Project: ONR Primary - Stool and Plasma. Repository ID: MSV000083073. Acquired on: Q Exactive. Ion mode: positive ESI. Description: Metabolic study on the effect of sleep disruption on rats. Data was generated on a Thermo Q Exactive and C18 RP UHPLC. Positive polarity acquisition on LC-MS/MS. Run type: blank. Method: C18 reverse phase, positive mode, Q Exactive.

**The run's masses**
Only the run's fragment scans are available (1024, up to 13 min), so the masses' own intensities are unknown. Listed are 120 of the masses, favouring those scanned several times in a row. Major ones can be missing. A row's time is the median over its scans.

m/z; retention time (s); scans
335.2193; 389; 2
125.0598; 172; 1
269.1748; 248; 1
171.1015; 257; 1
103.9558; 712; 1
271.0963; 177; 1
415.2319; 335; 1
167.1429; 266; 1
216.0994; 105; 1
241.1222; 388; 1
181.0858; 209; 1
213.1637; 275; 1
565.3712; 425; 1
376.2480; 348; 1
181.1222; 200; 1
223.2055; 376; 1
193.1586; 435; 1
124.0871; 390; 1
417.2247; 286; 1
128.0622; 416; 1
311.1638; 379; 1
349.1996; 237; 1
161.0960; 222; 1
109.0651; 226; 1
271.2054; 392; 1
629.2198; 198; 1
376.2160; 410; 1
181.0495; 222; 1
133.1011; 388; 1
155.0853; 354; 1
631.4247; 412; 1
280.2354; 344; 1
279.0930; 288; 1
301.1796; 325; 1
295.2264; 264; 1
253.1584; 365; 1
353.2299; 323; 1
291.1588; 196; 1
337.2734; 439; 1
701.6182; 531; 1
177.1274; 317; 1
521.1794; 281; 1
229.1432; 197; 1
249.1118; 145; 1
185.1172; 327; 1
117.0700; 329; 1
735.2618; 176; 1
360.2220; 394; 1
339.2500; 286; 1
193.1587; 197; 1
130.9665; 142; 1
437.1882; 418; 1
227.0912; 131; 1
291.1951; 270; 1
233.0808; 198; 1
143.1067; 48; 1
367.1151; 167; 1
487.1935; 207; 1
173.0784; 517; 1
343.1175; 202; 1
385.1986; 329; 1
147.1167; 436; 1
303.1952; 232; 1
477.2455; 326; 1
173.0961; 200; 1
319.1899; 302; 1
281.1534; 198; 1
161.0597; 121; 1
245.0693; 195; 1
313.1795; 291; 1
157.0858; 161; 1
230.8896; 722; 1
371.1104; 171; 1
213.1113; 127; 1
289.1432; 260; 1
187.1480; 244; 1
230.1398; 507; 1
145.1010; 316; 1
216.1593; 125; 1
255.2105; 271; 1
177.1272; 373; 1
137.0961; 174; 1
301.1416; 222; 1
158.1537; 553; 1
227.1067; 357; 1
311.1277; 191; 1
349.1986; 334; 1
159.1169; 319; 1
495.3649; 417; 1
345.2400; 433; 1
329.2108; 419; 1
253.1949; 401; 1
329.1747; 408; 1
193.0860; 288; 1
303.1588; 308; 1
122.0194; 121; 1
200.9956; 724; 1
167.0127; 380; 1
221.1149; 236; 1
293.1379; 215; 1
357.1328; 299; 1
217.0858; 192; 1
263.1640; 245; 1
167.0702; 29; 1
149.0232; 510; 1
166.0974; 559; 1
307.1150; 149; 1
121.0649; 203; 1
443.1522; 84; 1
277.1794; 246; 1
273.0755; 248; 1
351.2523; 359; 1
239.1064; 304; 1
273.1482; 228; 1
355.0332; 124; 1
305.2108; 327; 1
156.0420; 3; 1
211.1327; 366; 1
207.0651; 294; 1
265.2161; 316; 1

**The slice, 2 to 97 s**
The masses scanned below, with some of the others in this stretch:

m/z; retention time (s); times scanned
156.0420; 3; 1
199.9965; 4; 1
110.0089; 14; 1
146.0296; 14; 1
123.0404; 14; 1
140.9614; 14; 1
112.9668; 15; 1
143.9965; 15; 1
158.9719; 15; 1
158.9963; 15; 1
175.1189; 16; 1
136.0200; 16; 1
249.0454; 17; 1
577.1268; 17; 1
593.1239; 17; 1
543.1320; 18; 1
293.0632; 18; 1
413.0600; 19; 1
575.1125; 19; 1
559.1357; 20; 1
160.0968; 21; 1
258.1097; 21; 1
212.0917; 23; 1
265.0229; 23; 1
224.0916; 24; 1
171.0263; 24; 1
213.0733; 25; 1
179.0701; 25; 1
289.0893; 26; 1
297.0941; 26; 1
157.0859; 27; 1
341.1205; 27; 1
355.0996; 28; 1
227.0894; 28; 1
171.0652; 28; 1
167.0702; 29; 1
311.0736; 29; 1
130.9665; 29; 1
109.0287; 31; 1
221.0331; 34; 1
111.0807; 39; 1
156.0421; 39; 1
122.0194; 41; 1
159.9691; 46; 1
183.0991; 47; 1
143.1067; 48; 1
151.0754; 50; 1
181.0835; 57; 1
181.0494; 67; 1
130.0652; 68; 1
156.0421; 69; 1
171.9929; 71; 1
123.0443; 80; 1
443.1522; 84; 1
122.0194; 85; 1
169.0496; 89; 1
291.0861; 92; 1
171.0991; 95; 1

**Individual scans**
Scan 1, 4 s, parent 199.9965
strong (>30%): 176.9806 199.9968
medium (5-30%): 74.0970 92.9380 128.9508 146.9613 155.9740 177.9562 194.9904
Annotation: Likely inorganic or metal-containing ion.

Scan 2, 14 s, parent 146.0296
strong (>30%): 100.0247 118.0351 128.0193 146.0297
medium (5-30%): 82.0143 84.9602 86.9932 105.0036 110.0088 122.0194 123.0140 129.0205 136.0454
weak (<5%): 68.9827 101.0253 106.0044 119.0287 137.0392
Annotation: Likely magnesium adduct ion: MgC3H8NO4+.

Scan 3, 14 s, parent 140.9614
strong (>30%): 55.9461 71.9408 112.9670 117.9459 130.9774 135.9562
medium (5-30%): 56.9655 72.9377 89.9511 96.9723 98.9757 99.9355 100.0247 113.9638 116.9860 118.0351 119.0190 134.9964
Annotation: Likely inorganic or metal-containing ion.

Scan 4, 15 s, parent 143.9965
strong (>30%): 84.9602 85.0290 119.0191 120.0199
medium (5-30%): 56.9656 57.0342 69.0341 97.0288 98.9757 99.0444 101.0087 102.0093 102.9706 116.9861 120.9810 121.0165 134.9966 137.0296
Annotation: Likely magnesium adduct ion: MgC3H6NO2S+.

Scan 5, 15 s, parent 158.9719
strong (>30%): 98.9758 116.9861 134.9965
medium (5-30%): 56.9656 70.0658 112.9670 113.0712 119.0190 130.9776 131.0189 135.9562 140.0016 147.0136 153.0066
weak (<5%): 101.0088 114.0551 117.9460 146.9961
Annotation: Likely inorganic or metal-containing ion.

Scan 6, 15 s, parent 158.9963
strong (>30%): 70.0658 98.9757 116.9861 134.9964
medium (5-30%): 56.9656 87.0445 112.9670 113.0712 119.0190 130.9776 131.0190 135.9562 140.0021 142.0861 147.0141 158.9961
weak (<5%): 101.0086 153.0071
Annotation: Likely calcium adduct ion: CaC4H7O4+.

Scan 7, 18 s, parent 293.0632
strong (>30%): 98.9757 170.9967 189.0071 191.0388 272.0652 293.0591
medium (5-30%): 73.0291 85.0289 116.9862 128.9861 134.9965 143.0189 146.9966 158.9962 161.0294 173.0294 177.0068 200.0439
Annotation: Likely metal adduct ion.

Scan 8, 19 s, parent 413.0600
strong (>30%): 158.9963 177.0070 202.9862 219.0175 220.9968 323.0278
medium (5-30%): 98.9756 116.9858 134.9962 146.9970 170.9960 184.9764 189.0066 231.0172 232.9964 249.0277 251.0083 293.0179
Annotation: Precursor loses C6H10O5 to 251.0083, C6H12O6 to 232.9964.

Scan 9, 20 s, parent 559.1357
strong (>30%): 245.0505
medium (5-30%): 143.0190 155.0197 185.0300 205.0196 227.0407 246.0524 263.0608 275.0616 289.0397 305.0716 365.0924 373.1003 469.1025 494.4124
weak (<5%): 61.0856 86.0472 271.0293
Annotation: Candidate ion formulas, none certain: C24H28N2NaO10S+, score 0.10.

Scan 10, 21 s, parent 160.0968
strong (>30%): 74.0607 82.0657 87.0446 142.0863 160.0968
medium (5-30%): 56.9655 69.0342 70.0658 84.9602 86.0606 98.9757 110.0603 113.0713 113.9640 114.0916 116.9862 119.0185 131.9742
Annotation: C7H14NO3+; most likely C7H13NO3 as [M+H]+. No structure assigned.
Assigned peaks: 69.0342: C4H5O+ loss of C3H9NO2; 70.0658: C4H8N+ loss of C3H6O3; 74.0607: C3H8NO+ loss of C4H6O2; 82.0657: C5H8N+ loss of C2H6O3; 86.0606: C4H8NO+ loss of C3H6O2; 87.0446: C4H7O2+ loss of C3H7NO; 110.0603: C6H8NO+; 114.0916: C6H12NO+ loss of CH2O2; 142.0863: C7H12NO2+ loss of H2O; 160.0968: C7H14NO3+ (precursor)

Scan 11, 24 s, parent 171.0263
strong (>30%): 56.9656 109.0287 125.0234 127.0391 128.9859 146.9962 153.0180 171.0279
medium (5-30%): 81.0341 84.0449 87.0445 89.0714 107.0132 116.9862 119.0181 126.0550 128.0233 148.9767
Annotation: Ion formula probably C5H8NaO5+. The call may need more than this one scan. Much of the strong signal is not assigned to this ion.

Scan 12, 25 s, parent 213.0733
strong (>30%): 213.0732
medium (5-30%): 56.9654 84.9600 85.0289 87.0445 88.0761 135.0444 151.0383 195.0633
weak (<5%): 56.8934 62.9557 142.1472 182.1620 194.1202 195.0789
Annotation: Ion formula probably C8H14NaO5+.

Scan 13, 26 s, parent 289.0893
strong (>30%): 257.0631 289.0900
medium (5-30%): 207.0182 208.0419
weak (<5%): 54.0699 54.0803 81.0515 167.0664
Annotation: Candidate ion formulas, none certain: C16H17O3S+, score 0.21. Precursor loses CH4O to 257.0631.

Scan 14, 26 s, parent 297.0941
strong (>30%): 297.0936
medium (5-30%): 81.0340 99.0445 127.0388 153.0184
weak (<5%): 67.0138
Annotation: Ion formula probably C12H18NaO7+. This ion alone may not settle the call.
Assigned peaks: 81.0340: C5H5O+; 99.0445: C5H7O2+; 127.0388: C6H7O3+; 153.0184: C7H5O4+; 297.0936: C12H18NaO7+ (precursor)

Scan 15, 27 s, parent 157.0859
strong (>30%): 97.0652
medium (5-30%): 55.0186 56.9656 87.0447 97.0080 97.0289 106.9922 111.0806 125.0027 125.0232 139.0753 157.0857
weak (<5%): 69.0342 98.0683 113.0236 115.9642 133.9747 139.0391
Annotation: C8H13O3+; most likely C8H12O3 as [M+H]+. No structure assigned.
Structure candidates for C8H12O3 [M+H]+, most likely first: 6-(2-oxopropyl)oxan-2-one, CC(=O)CC1CCCC(=O)O1 0.14; 5-butanoyloxolan-2-one, CCCC(=O)C1CCC(=O)O1 0.08; 3-(3-oxobutyl)oxolan-2-one, CC(=O)CCC1CCOC1=O 0.04; not listed 0.74
Assigned peaks: 55.0186: C3H3O+; 87.0447: C4H7O2+ loss of C4H6O; 97.0289: C5H5O2+ loss of C3H8O; 97.0652: C6H9O+ loss of C2H4O2; 111.0806: C7H11O+ loss of CH2O2; 139.0753: C8H11O2+ loss of H2O; 157.0857: C8H13O3+ (precursor)

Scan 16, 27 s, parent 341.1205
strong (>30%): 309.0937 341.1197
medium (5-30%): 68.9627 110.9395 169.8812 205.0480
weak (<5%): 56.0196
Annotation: Ion formula probably C14H22NaO8+.

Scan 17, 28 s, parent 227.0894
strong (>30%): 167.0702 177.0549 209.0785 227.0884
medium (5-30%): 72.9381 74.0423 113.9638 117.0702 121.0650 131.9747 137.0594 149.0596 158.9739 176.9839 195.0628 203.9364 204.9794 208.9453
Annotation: Precursor loses H2O to 209.0785, CH4O to 195.0628. Fragments with one fitting formula: 117.0702 C9H9+.

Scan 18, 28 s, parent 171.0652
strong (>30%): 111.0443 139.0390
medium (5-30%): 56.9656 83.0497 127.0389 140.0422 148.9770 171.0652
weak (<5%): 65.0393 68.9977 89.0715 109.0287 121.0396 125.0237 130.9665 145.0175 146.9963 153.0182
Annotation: C8H11O4+; most likely C8H10O4 as [M+H]+. No structure assigned.
Assigned peaks: 65.0393: C5H5+; 83.0497: C5H7O+ loss of C3H4O3; 109.0287: C6H5O2+ loss of C2H6O2; 111.0443: C6H7O2+ loss of C2H4O2; 127.0389: C6H7O3+ loss of C2H4O; 139.0390: C7H7O3+ loss of CH4O; 171.0652: C8H11O4+ (precursor)

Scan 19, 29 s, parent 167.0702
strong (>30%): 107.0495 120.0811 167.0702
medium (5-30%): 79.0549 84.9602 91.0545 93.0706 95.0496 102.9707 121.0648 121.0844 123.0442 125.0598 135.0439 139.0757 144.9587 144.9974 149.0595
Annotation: Precursor loses CO to 139.0757, CH4O to 135.0439, CH2O2 to 121.0648, C2H4O2 to 107.0495. Fragments with one fitting formula: 139.0757 C8H11O2+, 125.0598 C7H9O2+, 123.0442 C7H7O2+, 121.0648 C8H9O+, 107.0495 C7H7O+, 95.0496 C6H7O+, 91.0545 C7H7+.

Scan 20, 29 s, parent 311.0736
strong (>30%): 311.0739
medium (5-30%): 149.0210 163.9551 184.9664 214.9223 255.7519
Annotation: C12H16NaO8+; most likely C12H16O8 as [M+Na]+. No structure assigned.

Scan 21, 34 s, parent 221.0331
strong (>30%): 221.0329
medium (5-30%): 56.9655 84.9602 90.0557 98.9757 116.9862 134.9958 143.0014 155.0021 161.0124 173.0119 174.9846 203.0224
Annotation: Likely calcium adduct ion: CaC6H13O6+.

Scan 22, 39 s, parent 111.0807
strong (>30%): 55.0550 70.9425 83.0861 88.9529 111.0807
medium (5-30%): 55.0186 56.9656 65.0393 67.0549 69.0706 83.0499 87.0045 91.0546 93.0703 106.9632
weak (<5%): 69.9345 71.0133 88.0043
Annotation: Ion formula C7H11O+; adduct and structure open.
Assigned peaks: 55.0186: C3H3O+ loss of C4H8; 55.0550: C4H7+ loss of C3H4O; 65.0393: C5H5+ loss of C2H6O; 67.0549: C5H7+ loss of C2H4O; 69.0706: C5H9+ loss of C2H2O; 83.0499: C5H7O+ loss of C2H4; 83.0861: C6H11+ loss of CO; 93.0703: C7H9+ loss of H2O; 111.0807: C7H11O+ (precursor)

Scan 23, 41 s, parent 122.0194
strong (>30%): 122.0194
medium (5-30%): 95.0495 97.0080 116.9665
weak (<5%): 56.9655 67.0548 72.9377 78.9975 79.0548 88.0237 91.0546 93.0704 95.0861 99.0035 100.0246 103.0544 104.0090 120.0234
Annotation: Not annotated.

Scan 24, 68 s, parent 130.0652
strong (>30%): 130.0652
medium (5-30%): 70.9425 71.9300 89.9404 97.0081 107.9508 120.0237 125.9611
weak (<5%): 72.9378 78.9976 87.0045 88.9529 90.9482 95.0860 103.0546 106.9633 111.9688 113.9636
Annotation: Ion formula probably C9H8N+.

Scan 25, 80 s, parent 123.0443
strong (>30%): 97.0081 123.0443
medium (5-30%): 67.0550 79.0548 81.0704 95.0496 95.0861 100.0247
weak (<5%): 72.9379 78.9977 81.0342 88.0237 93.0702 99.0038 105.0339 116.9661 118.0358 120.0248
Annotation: C7H7O2+; most likely C7H6O2 as [M+H]+. No structure assigned.

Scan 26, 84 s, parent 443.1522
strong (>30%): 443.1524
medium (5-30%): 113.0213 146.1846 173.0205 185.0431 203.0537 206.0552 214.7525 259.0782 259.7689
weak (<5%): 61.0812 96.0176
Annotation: Unknown.

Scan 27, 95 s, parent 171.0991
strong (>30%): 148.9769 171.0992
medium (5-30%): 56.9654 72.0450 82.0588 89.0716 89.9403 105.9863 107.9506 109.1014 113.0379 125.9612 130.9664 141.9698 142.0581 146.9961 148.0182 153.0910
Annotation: No annotation.

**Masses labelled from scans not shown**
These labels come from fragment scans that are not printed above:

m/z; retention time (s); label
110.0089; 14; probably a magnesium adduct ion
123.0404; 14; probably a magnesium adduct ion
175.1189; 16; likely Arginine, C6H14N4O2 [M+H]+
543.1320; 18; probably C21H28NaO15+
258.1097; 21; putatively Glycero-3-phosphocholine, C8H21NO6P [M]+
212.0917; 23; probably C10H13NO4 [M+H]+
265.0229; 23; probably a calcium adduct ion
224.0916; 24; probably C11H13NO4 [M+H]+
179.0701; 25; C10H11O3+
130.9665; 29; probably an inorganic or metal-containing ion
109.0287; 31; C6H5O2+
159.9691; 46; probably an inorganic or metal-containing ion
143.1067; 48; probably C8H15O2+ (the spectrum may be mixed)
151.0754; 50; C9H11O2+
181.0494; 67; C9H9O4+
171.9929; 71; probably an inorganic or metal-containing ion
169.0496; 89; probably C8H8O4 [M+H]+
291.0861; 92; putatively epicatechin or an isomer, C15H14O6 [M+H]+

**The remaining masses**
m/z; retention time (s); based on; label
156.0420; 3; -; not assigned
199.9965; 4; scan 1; probably an inorganic or metal-containing ion
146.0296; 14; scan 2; probably a magnesium adduct ion
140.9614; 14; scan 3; probably an inorganic or metal-containing ion
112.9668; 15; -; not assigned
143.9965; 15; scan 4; probably a magnesium adduct ion
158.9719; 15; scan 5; probably an inorganic or metal-containing ion
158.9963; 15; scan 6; probably a calcium adduct ion
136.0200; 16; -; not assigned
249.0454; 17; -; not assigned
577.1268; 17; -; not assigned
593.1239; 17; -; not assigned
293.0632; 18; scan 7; probably a metal adduct ion
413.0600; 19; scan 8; not assigned
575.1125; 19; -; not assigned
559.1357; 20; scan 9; not assigned
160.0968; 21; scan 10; probably C7H13NO3 [M+H]+
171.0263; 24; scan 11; tentatively C5H8NaO5+ (the spectrum may be mixed)
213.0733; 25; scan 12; tentatively C8H14NaO5+
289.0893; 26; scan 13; not assigned
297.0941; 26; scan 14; tentatively C12H18NaO7+
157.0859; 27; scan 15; probably C8H12O3 [M+H]+
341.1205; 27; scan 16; tentatively C14H22NaO8+
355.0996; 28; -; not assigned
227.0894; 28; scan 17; not assigned
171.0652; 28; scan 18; probably C8H10O4 [M+H]+
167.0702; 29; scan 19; not assigned
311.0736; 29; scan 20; probably C12H16O8 [M+Na]+
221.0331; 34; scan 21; probably a calcium adduct ion
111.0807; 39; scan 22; C7H11O+
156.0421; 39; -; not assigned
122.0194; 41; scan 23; not assigned
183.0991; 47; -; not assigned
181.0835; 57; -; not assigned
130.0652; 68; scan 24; tentatively C9H8N+
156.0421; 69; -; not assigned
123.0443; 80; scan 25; probably C7H6O2 [M+H]+
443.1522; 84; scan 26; not assigned
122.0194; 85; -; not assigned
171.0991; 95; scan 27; not assigned